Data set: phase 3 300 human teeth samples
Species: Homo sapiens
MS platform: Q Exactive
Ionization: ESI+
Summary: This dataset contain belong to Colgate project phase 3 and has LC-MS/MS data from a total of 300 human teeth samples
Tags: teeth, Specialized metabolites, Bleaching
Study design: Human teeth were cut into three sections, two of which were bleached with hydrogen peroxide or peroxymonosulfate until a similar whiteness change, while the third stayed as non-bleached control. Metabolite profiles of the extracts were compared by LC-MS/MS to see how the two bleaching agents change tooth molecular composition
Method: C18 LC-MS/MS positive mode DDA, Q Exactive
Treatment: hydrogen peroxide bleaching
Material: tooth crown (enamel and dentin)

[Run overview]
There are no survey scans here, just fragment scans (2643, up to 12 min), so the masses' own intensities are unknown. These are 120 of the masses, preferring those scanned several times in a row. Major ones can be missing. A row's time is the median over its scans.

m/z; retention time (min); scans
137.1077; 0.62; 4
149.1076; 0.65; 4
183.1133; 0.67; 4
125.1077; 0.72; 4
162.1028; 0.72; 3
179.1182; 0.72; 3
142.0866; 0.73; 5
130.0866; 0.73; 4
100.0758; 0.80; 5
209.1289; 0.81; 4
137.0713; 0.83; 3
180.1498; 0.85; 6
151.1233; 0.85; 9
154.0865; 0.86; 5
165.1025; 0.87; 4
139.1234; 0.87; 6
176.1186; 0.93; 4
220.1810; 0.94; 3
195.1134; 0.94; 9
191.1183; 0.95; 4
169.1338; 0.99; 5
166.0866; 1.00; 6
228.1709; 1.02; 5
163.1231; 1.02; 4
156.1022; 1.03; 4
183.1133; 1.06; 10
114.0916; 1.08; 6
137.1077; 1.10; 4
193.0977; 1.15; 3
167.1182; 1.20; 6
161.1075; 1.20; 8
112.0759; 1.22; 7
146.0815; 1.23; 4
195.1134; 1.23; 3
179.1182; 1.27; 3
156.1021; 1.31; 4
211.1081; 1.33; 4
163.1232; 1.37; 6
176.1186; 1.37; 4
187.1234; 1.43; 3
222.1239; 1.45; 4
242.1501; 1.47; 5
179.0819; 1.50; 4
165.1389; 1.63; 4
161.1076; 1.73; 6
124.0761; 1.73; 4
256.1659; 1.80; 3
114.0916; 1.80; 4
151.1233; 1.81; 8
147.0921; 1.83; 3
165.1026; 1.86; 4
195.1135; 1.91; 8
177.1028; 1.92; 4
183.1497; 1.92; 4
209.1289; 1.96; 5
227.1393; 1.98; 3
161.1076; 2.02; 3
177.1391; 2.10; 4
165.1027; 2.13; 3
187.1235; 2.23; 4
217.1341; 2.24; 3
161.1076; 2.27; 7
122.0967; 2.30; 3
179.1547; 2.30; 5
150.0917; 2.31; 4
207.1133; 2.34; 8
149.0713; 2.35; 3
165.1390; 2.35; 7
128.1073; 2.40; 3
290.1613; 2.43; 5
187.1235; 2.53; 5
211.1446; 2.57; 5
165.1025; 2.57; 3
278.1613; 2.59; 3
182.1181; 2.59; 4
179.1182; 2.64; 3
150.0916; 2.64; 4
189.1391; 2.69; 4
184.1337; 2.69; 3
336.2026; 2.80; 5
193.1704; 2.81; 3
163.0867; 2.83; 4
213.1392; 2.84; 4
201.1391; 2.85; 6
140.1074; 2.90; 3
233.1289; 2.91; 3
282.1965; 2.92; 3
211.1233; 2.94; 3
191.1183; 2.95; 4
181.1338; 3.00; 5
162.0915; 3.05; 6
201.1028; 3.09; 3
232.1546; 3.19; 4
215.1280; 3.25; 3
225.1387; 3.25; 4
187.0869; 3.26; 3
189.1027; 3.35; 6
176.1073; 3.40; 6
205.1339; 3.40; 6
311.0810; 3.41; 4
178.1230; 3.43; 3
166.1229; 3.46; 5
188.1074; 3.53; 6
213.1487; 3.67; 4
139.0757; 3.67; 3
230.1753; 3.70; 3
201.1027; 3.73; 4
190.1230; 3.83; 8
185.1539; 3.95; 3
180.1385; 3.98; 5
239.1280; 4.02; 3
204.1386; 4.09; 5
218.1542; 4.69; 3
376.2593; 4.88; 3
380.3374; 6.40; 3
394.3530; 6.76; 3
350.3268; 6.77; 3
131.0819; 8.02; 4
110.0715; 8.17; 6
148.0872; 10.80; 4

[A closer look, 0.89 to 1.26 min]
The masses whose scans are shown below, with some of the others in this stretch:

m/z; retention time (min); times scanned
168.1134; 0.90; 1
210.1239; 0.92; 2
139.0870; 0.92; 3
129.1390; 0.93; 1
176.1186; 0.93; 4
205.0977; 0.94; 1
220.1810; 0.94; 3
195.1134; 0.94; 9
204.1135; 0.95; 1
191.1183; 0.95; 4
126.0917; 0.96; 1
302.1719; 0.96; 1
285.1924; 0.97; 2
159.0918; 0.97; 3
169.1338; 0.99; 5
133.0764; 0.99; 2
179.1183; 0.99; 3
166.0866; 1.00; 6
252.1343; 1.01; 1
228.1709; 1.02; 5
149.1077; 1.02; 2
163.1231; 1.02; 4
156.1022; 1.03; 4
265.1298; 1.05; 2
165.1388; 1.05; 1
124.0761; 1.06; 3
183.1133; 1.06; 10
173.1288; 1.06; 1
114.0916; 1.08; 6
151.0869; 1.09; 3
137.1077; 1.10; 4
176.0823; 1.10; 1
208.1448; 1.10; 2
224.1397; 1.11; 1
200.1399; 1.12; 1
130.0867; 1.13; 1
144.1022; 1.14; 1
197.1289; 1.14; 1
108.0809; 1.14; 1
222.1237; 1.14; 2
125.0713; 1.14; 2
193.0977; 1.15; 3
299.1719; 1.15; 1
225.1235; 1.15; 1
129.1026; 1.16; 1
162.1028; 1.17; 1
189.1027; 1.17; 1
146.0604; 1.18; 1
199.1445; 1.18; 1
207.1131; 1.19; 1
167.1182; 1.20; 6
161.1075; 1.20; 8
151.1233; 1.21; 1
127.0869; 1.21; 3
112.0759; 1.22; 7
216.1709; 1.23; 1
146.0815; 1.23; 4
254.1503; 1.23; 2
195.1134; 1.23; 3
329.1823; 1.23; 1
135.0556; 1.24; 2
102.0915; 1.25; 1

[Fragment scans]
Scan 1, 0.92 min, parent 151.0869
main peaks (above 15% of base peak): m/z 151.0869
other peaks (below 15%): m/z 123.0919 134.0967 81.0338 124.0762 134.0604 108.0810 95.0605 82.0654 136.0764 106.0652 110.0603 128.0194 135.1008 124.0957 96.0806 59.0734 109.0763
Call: C8H11N2O+; most likely C8H10N2O as [M+H]+. No structure assigned. Estimated probability 0.85.
Peaks: 151.0869: precursor; 134.0604: C8H8NO+ (loss of NH3); 124.0762: C7H10NO+ (loss of HCN); 123.0919: C7H11N2+ (loss of CO); 110.0603: C6H8NO+ (loss of C2H3N); 109.0763: C6H9N2+ (loss of C2H2O); 108.0810: C7H10N+ (loss of HNCO); 106.0652: C7H8N+ (loss of CH3NO); 96.0806: C6H10N+ (loss of C2HNO); 95.0605: C5H7N2+ (loss of C3H4O); 82.0654: C5H8N+ (loss of C3H3NO); 81.0338: C5H5O+ (loss of C3H6N2)

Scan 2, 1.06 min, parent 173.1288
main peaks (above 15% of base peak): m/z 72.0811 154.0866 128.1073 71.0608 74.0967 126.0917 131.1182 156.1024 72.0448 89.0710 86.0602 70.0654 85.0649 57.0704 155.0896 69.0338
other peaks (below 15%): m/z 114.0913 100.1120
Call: The ion is C8H17N2O2+. Estimated probability 1.00.
Peaks: 156.1024: C8H14NO2+ (loss of NH3); 131.1182: C6H15N2O+ (loss of C2H2O); 128.1073: C7H14NO+ (loss of CH3NO); 126.0917: C7H12NO+ (loss of CH5NO); 114.0913: C6H12NO+ (loss of C2H5NO); 100.1120: C6H14N+ (loss of C2H3NO2); 89.0710: C3H9N2O+ (loss of C5H8O); 86.0602: C4H8NO+ (loss of C4H9NO); 85.0649: C5H9O+ (loss of C3H8N2O); 74.0967: C4H12N+ (loss of C4H5NO2); 72.0811: C4H10N+; 72.0448: C3H6NO+; 71.0608: C3H7N2+; 70.0654: C4H8N+; 69.0338: C4H5O+; 57.0704: C4H9+

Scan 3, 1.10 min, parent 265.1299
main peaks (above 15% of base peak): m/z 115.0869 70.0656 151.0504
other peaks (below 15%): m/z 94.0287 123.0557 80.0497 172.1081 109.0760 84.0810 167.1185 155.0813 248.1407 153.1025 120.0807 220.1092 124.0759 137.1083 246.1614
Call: C12H17N4O3+; most likely C12H16N4O3 as [M+H]+. No structure assigned. Estimated probability 0.94. Likely class: Carboxylic acids and derivatives.
Peaks: 220.1092: C11H14N3O2+ (loss of CH3NO); 172.1081: C7H14N3O2+ (loss of C5H3NO); 167.1185: C9H15N2O+ (loss of C3H2N2O2); 155.0813: C7H11N2O2+; 153.1025: C8H13N2O+; 151.0504: C7H7N2O2+; 137.1083: C8H13N2+; 124.0759: C7H10NO+; 123.0557: C6H7N2O+; 120.0807: C8H10N+; 115.0869: C5H11N2O+; 109.0760: C6H9N2+; 94.0287: C5H4NO+; 84.0810: C5H10N+; 80.0497: C5H6N+; 70.0656: C4H8N+

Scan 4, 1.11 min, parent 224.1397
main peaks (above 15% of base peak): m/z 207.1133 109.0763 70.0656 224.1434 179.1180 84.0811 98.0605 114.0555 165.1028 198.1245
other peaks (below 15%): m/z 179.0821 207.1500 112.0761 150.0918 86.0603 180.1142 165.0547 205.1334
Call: The ion is C11H18N3O2+. Estimated probability 0.91.
Peaks: 207.1133: C11H15N2O2+ (loss of NH3); 198.1245: C9H16N3O2+ (loss of C2H2); 180.1142: C9H14N3O+ (loss of C2H4O); 179.1180: C10H15N2O+ (loss of CH3NO); 179.0821: C9H11N2O2+ (loss of C2H7N); 165.1028: C9H13N2O+ (loss of C2H5NO); 150.0918: C9H12NO+ (loss of C2H6N2O); 114.0555: C5H8NO2+; 112.0761: C6H10NO+; 109.0763: C6H9N2+; 98.0605: C5H8NO+; 86.0603: C4H8NO+; 84.0811: C5H10N+; 70.0656: C4H8N+

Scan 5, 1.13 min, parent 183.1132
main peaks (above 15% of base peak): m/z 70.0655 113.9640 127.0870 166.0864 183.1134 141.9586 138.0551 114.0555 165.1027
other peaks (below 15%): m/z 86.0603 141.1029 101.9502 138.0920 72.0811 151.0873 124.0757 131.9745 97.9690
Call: The ion is C9H15N2O2+. A better scan would help confirm this. Estimated probability 0.96.
Peaks: 183.1134: precursor; 166.0864: C9H12NO2+ (loss of NH3); 165.1027: C9H13N2O+ (loss of H2O); 151.0873: C8H11N2O+ (loss of CH4O); 141.1029: C7H13N2O+ (loss of C2H2O); 138.0920: C8H12NO+ (loss of CH3NO); 138.0551: C7H8NO2+ (loss of C2H7N); 127.0870: C6H11N2O+ (loss of C3H4O); 124.0757: C7H10NO+ (loss of C2H5NO); 114.0555: C5H8NO2+ (loss of C4H7N); 86.0603: C4H8NO+ (loss of C5H7NO); 72.0811: C4H10N+; 70.0655: C4H8N+

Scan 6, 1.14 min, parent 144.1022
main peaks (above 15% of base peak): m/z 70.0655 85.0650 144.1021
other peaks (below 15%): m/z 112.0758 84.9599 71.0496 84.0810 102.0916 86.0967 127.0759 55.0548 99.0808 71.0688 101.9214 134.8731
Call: The ion is C7H14NO2+. Estimated probability 0.95.
Peaks: 144.1021: precursor; 112.0758: C6H10NO+ (loss of CH4O); 85.0650: C5H9O+ (loss of C2H5NO); 71.0496: C4H7O+ (loss of C3H7NO); 70.0655: C4H8N+ (loss of C3H6O2)

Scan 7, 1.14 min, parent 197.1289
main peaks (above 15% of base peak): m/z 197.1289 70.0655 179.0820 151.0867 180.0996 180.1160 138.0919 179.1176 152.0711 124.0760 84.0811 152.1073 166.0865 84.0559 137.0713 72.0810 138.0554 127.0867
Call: The ion is C10H17N2O2+. Estimated probability 0.99.
Peaks: 197.1289: precursor; 179.1176: C10H15N2O+ (loss of H2O); 166.0865: C9H12NO2+ (loss of CH5N); 152.1073: C9H14NO+ (loss of CH3NO); 152.0711: C8H10NO2+ (loss of C2H7N); 151.0867: C8H11N2O+ (loss of C2H6O); 138.0919: C8H12NO+ (loss of C2H5NO); 138.0554: C7H8NO2+ (loss of C3H9N); 137.0713: C7H9N2O+ (loss of C3H8O); 127.0867: C6H11N2O+ (loss of C4H6O); 124.0760: C7H10NO+ (loss of C3H7NO); 84.0811: C5H10N+; 72.0810: C4H10N+; 70.0655: C4H8N+

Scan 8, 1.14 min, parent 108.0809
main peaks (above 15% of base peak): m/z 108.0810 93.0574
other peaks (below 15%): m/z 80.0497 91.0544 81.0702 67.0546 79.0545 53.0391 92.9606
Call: The ion is C7H10N+. Estimated probability 1.00.
Peaks: 108.0810: precursor; 93.0574: C6H7N+•; 91.0544: C7H7+ (loss of NH3); 81.0702: C6H9+ (loss of HCN); 80.0497: C5H6N+ (loss of C2H4); 67.0546: C5H7+ (loss of C2H3N)

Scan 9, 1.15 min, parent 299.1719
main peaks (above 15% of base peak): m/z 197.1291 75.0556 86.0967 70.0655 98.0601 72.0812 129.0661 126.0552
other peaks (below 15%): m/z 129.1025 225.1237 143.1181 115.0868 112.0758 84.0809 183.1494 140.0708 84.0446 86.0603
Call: C13H23N4O4+; most likely C13H22N4O4 as [M+H]+. No structure assigned. Estimated probability 0.85.
Peaks: 225.1237: C11H17N2O3+ (loss of C2H6N2O); 197.1291: C10H17N2O2+; 183.1494: C10H19N2O+; 143.1181: C7H15N2O+; 140.0708: C7H10NO2+; 129.1025: C6H13N2O+; 129.0661: C5H9N2O2+; 126.0552: C6H8NO2+; 115.0868: C5H11N2O+; 112.0758: C6H10NO+; 98.0601: C5H8NO+; 86.0967: C5H12N+; 86.0603: C4H8NO+; 84.0809: C5H10N+; 84.0446: C4H6NO+; 75.0556: C2H7N2O+; 72.0812: C4H10N+; 70.0655: C4H8N+

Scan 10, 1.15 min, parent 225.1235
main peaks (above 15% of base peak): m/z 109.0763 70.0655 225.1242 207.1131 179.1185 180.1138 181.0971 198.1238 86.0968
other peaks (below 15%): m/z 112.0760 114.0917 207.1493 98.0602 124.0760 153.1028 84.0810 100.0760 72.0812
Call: The ion is C11H17N2O3+. Estimated probability 1.00.
Peaks: 225.1242: precursor; 207.1131: C11H15N2O2+ (loss of H2O); 181.0971: C9H13N2O2+ (loss of C2H4O); 179.1185: C10H15N2O+ (loss of CH2O2); 153.1028: C8H13N2O+ (loss of C3H4O2); 124.0760: C7H10NO+; 114.0917: C6H12NO+; 112.0760: C6H10NO+; 109.0763: C6H9N2+; 100.0760: C5H10NO+; 98.0602: C5H8NO+; 86.0968: C5H12N+; 84.0810: C5H10N+; 72.0812: C4H10N+; 70.0655: C4H8N+

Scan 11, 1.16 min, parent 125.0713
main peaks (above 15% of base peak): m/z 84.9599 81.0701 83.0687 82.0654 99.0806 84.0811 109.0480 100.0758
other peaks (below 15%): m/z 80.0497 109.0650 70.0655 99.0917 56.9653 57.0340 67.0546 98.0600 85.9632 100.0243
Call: The ion is C6H9N2O+. A better scan would help confirm this. Some main peaks are unassigned, so the spectrum may be mixed.

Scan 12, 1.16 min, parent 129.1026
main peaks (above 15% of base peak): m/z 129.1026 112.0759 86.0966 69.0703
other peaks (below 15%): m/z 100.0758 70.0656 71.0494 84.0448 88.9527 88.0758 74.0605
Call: The ion is C6H13N2O+. Estimated probability 1.00.
Peaks: 129.1026: precursor; 112.0759: C6H10NO+ (loss of NH3); 100.0758: C5H10NO+ (loss of CH3N); 88.0758: C4H10NO+ (loss of C2H3N); 86.0966: C5H12N+ (loss of HNCO); 84.0448: C4H6NO+ (loss of C2H7N); 74.0605: C3H8NO+ (loss of C3H5N); 71.0494: C4H7O+ (loss of C2H6N2); 70.0656: C4H8N+ (loss of C2H5NO); 69.0703: C5H9+ (loss of CH4N2O)

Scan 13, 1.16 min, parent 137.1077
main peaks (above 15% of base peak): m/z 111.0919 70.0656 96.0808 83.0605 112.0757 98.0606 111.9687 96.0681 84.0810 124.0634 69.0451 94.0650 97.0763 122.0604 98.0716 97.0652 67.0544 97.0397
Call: Tentative composition C8H13N2+. Estimated probability 0.77.
Peaks: 111.0919: C6H11N2+ (loss of C2H2); 97.0763: C5H9N2+ (loss of C3H4); 96.0808: C6H10N+ (loss of C2H3N); 94.0650: C6H8N+ (loss of C2H5N); 84.0810: C5H10N+ (loss of C3H3N); 83.0605: C4H7N2+ (loss of C4H6); 70.0656: C4H8N+ (loss of C4H5N); 69.0451: C3H5N2+ (loss of C5H8); 67.0544: C5H7+ (loss of C3H6N2)

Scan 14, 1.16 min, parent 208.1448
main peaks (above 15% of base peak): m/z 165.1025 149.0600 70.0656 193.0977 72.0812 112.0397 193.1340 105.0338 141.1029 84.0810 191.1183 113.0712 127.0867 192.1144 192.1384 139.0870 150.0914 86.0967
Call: The ion is C11H18N3O+. A better scan would help confirm this. Estimated probability 0.95.
Peaks: 192.1144: C10H14N3O+ (loss of CH4); 191.1183: C11H15N2O+ (loss of NH3); 165.1025: C9H13N2O+ (loss of C2H5N); 150.0914: C9H12NO+ (loss of C2H6N2); 141.1029: C7H13N2O+ (loss of C4H5N); 139.0870: C7H11N2O+ (loss of C4H7N); 127.0867: C6H11N2O+ (loss of C5H7N); 113.0712: C5H9N2O+ (loss of C6H9N); 105.0338: C7H5O+; 86.0967: C5H12N+; 84.0810: C5H10N+; 72.0812: C4H10N+; 70.0656: C4H8N+

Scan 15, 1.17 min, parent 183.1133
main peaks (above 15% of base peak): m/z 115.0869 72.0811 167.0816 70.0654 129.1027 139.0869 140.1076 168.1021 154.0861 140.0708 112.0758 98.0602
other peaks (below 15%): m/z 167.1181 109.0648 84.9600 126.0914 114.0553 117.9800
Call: Tentative composition C9H15N2O2+. A better scan would help confirm this. Estimated probability 0.65.
Peaks: 167.0816: C8H11N2O2+ (loss of CH4); 154.0861: C8H12NO2+ (loss of CH3N); 140.1076: C8H14NO+ (loss of HNCO); 140.0708: C7H10NO2+ (loss of C2H5N); 139.0869: C7H11N2O+ (loss of C2H4O); 129.1027: C6H13N2O+ (loss of C3H2O); 126.0914: C7H12NO+ (loss of C2H3NO); 115.0869: C5H11N2O+ (loss of C4H4O); 114.0553: C5H8NO2+ (loss of C4H7N); 112.0758: C6H10NO+ (loss of C3H5NO); 109.0648: C7H9O+ (loss of C2H6N2O); 98.0602: C5H8NO+ (loss of C4H7NO); 72.0811: C4H10N+; 70.0654: C4H8N+

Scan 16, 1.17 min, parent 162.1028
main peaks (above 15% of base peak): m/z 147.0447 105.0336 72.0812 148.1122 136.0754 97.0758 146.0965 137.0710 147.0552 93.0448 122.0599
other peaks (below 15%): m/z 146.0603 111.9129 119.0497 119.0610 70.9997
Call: The ion is C9H12N3+. A better scan would help confirm this. Some main peaks are unassigned, so the spectrum may be mixed.

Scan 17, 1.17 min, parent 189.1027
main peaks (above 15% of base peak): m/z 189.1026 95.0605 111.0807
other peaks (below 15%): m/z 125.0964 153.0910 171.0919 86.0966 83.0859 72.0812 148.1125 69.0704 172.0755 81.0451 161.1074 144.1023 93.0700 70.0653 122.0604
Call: Tentative composition C11H13N2O+. A better scan would help confirm this. Estimated probability 0.74.
Peaks: 189.1026: precursor; 172.0755: C11H10NO+ (loss of NH3); 171.0919: C11H11N2+ (loss of H2O); 161.1074: C10H13N2+ (loss of CO); 122.0604: C7H8NO+ (loss of C4H5N); 111.0807: C7H11O+ (loss of C4H2N2); 95.0605: C5H7N2+ (loss of C6H6O); 93.0700: C7H9+ (loss of C4H4N2O); 81.0451: C4H5N2+; 70.0653: C4H8N+; 69.0704: C5H9+

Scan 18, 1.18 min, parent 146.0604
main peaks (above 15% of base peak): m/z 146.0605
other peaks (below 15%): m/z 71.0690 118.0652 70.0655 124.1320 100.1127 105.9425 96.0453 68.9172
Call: Tentative composition C9H8NO+.

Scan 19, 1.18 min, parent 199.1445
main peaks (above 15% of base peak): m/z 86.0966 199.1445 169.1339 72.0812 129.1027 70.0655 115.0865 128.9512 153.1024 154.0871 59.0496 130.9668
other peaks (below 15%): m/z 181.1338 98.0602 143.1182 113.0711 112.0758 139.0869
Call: Tentative composition C10H19N2O2+. Estimated probability 0.88.
Peaks: 199.1445: precursor; 181.1338: C10H17N2O+ (loss of H2O); 169.1339: C9H17N2O+ (loss of CH2O); 154.0871: C8H12NO2+ (loss of C2H7N); 153.1024: C8H13N2O+ (loss of C2H6O); 143.1182: C7H15N2O+ (loss of C3H4O); 139.0869: C7H11N2O+ (loss of C3H8O); 129.1027: C6H13N2O+ (loss of C4H6O); 115.0865: C5H11N2O+ (loss of C5H8O); 113.0711: C5H9N2O+ (loss of C5H10O); 112.0758: C6H10NO+ (loss of C4H9NO); 98.0602: C5H8NO+; 86.0966: C5H12N+; 72.0812: C4H10N+; 70.0655: C4H8N+; 59.0496: C3H7O+

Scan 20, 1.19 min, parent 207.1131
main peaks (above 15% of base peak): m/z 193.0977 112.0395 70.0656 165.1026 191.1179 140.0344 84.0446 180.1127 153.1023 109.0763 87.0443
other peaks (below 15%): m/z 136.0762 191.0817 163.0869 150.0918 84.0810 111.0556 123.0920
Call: Tentative composition C11H15N2O2+. A better scan would help confirm this. Estimated probability 0.81.
Peaks: 193.0977: C10H13N2O2+ (loss of CH2); 191.0817: C10H11N2O2+ (loss of CH4); 165.1026: C9H13N2O+ (loss of C2H2O); 163.0869: C9H11N2O+ (loss of C2H4O); 153.1023: C8H13N2O+ (loss of C3H2O); 150.0918: C9H12NO+ (loss of C2H3NO); 136.0762: C8H10NO+ (loss of C3H5NO); 123.0920: C7H11N2+ (loss of C4H4O2); 112.0395: C5H6NO2+ (loss of C6H9N); 111.0556: C5H7N2O+ (loss of C6H8O); 109.0763: C6H9N2+ (loss of C5H6O2); 87.0443: C4H7O2+; 84.0810: C5H10N+; 84.0446: C4H6NO+; 70.0656: C4H8N+

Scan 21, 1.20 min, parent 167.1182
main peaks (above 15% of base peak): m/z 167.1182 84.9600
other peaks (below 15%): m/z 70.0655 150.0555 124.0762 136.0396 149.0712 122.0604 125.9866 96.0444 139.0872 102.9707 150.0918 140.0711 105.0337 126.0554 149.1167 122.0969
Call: Tentative composition C9H15N2O+.

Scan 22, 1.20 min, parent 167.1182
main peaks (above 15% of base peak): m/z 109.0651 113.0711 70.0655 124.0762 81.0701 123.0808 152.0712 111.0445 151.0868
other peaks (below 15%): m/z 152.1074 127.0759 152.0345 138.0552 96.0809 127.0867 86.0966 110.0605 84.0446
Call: The ion is C9H15N2O+. Estimated probability 0.98.
Peaks: 151.0868: C8H11N2O+ (loss of CH4); 127.0867: C6H11N2O+ (loss of C3H4); 124.0762: C7H10NO+ (loss of C2H5N); 123.0808: C8H11O+ (loss of CH4N2); 113.0711: C5H9N2O+ (loss of C4H6); 110.0605: C6H8NO+ (loss of C3H7N); 109.0651: C7H9O+ (loss of C2H6N2); 96.0809: C6H10N+ (loss of C3H5NO); 86.0966: C5H12N+ (loss of C4H3NO); 84.0446: C4H6NO+ (loss of C5H9N); 81.0701: C6H9+ (loss of C3H6N2O); 70.0655: C4H8N+ (loss of C5H7NO)

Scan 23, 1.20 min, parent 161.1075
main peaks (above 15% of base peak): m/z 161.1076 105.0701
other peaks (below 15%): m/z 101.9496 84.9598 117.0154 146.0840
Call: C10H13N2+; most likely C10H12N2 as [M+H]+. No structure assigned. Estimated probability 0.92.
Peaks: 161.1076: precursor; 105.0701: C8H9+ (loss of C2H4N2)
Ranked candidates: N-methyl-N'-(2-phenylethyl)methanediimine, CN=C=NCCc1ccccc1 as [M+H]+, p=4%; glycinexylidide, Cc1cccc(C)c1NC(=O)CN as [M+H-H2O]+, p=4%; methyl(1-phenylethyl)cyanamide, CC(c1ccccc1)N(C)C#N as [M+H]+, p=3%; none of these, p=89%

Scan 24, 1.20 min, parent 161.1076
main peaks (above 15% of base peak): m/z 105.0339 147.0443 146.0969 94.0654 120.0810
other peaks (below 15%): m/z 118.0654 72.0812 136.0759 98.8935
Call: Tentative composition C10H13N2+. Some main peaks are unassigned, so the spectrum may be mixed.

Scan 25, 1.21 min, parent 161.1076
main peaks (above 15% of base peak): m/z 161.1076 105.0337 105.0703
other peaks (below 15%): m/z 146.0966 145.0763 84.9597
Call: C10H13N2+; most likely C10H12N2 as [M+H]+. No structure assigned.

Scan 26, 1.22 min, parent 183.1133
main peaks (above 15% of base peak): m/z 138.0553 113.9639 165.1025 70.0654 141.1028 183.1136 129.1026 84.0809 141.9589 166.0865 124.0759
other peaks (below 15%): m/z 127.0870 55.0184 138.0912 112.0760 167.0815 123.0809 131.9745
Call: The ion is C9H15N2O2+. A better scan would help confirm this. Estimated probability 0.96.
Peaks: 183.1136: precursor; 167.0815: C8H11N2O2+ (loss of CH4); 166.0865: C9H12NO2+ (loss of NH3); 165.1025: C9H13N2O+ (loss of H2O); 141.1028: C7H13N2O+ (loss of C2H2O); 138.0912: C8H12NO+ (loss of CH3NO); 138.0553: C7H8NO2+ (loss of C2H7N); 129.1026: C6H13N2O+ (loss of C3H2O); 127.0870: C6H11N2O+ (loss of C3H4O); 124.0759: C7H10NO+ (loss of C2H5NO); 123.0809: C8H11O+ (loss of CH4N2O); 112.0760: C6H10NO+ (loss of C3H5NO); 84.0809: C5H10N+ (loss of C4H5NO2); 70.0654: C4H8N+; 55.0184: C3H3O+

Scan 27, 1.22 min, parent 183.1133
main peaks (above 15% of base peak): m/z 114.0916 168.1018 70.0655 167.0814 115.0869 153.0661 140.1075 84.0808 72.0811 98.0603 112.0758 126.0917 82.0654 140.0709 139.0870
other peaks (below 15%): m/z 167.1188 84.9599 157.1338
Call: Tentative composition C9H15N2O2+. Estimated probability 0.65.
Peaks: 167.0814: C8H11N2O2+ (loss of CH4); 153.0661: C7H9N2O2+ (loss of C2H6); 140.1075: C8H14NO+ (loss of HNCO); 140.0709: C7H10NO2+ (loss of C2H5N); 139.0870: C7H11N2O+ (loss of C2H4O); 126.0917: C7H12NO+ (loss of C2H3NO); 115.0869: C5H11N2O+ (loss of C4H4O); 114.0916: C6H12NO+ (loss of C3H3NO); 112.0758: C6H10NO+ (loss of C3H5NO); 98.0603: C5H8NO+ (loss of C4H7NO); 84.0808: C5H10N+ (loss of C4H5NO2); 82.0654: C5H8N+; 72.0811: C4H10N+; 70.0655: C4H8N+

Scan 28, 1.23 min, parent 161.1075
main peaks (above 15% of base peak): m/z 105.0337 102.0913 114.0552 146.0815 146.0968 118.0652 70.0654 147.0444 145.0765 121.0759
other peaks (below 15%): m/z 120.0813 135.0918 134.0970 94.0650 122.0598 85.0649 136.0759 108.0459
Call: Tentative composition C10H13N2+. A better scan would help confirm this. Some main peaks are unassigned, so the spectrum may be mixed.

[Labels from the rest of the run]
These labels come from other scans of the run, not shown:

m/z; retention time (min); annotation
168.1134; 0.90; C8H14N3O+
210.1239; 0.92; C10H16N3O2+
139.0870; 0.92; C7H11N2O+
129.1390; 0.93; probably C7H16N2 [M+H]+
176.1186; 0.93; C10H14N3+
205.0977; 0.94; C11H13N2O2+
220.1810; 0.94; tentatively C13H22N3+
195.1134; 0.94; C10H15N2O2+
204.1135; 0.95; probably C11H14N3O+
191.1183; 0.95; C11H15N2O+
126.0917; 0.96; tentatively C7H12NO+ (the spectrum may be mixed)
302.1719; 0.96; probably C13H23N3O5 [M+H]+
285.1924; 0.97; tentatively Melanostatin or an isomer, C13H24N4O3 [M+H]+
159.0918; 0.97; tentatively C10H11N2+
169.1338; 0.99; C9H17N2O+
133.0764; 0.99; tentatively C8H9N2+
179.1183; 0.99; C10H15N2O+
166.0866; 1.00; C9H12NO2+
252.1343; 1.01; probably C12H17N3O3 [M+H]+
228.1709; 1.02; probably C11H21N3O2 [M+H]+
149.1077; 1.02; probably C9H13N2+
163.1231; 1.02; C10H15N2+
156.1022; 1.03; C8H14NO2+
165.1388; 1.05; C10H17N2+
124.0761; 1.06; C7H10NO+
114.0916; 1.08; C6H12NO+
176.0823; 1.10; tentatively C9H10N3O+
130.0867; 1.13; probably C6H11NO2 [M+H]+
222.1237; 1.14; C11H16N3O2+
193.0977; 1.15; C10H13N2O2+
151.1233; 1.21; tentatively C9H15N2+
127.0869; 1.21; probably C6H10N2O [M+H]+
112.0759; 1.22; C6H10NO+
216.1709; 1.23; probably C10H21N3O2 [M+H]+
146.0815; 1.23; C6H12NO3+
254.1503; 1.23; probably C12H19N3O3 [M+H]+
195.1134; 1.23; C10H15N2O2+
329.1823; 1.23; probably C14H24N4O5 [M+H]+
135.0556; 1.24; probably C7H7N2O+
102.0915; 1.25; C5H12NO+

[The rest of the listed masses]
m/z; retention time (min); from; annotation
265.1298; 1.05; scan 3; probably C12H16N4O3 [M+H]+
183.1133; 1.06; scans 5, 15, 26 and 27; probably C9H15N2O2+
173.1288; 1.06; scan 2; C8H17N2O2+
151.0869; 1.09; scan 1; probably C8H10N2O [M+H]+
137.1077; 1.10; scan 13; tentatively C8H13N2+
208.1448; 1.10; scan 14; probably C11H18N3O+
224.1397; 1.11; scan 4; C11H18N3O2+
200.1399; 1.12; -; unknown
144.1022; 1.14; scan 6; C7H14NO2+
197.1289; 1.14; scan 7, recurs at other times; C10H17N2O2+ (perhaps background, or a peak's tail)
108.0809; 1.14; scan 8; C7H10N+
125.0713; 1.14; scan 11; probably C6H9N2O+ (the spectrum may be mixed)
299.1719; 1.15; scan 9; probably C13H22N4O4 [M+H]+
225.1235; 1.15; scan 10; C11H17N2O3+
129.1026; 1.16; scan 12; C6H13N2O+
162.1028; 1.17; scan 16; probably C9H12N3+ (the spectrum may be mixed)
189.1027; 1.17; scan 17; tentatively C11H13N2O+
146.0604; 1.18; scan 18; tentatively C9H8NO+
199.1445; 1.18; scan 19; tentatively C10H19N2O2+
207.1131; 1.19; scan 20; tentatively C11H15N2O2+
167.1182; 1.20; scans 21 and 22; tentatively C9H15N2O+
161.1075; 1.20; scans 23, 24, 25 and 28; probably C10H12N2 [M+H]+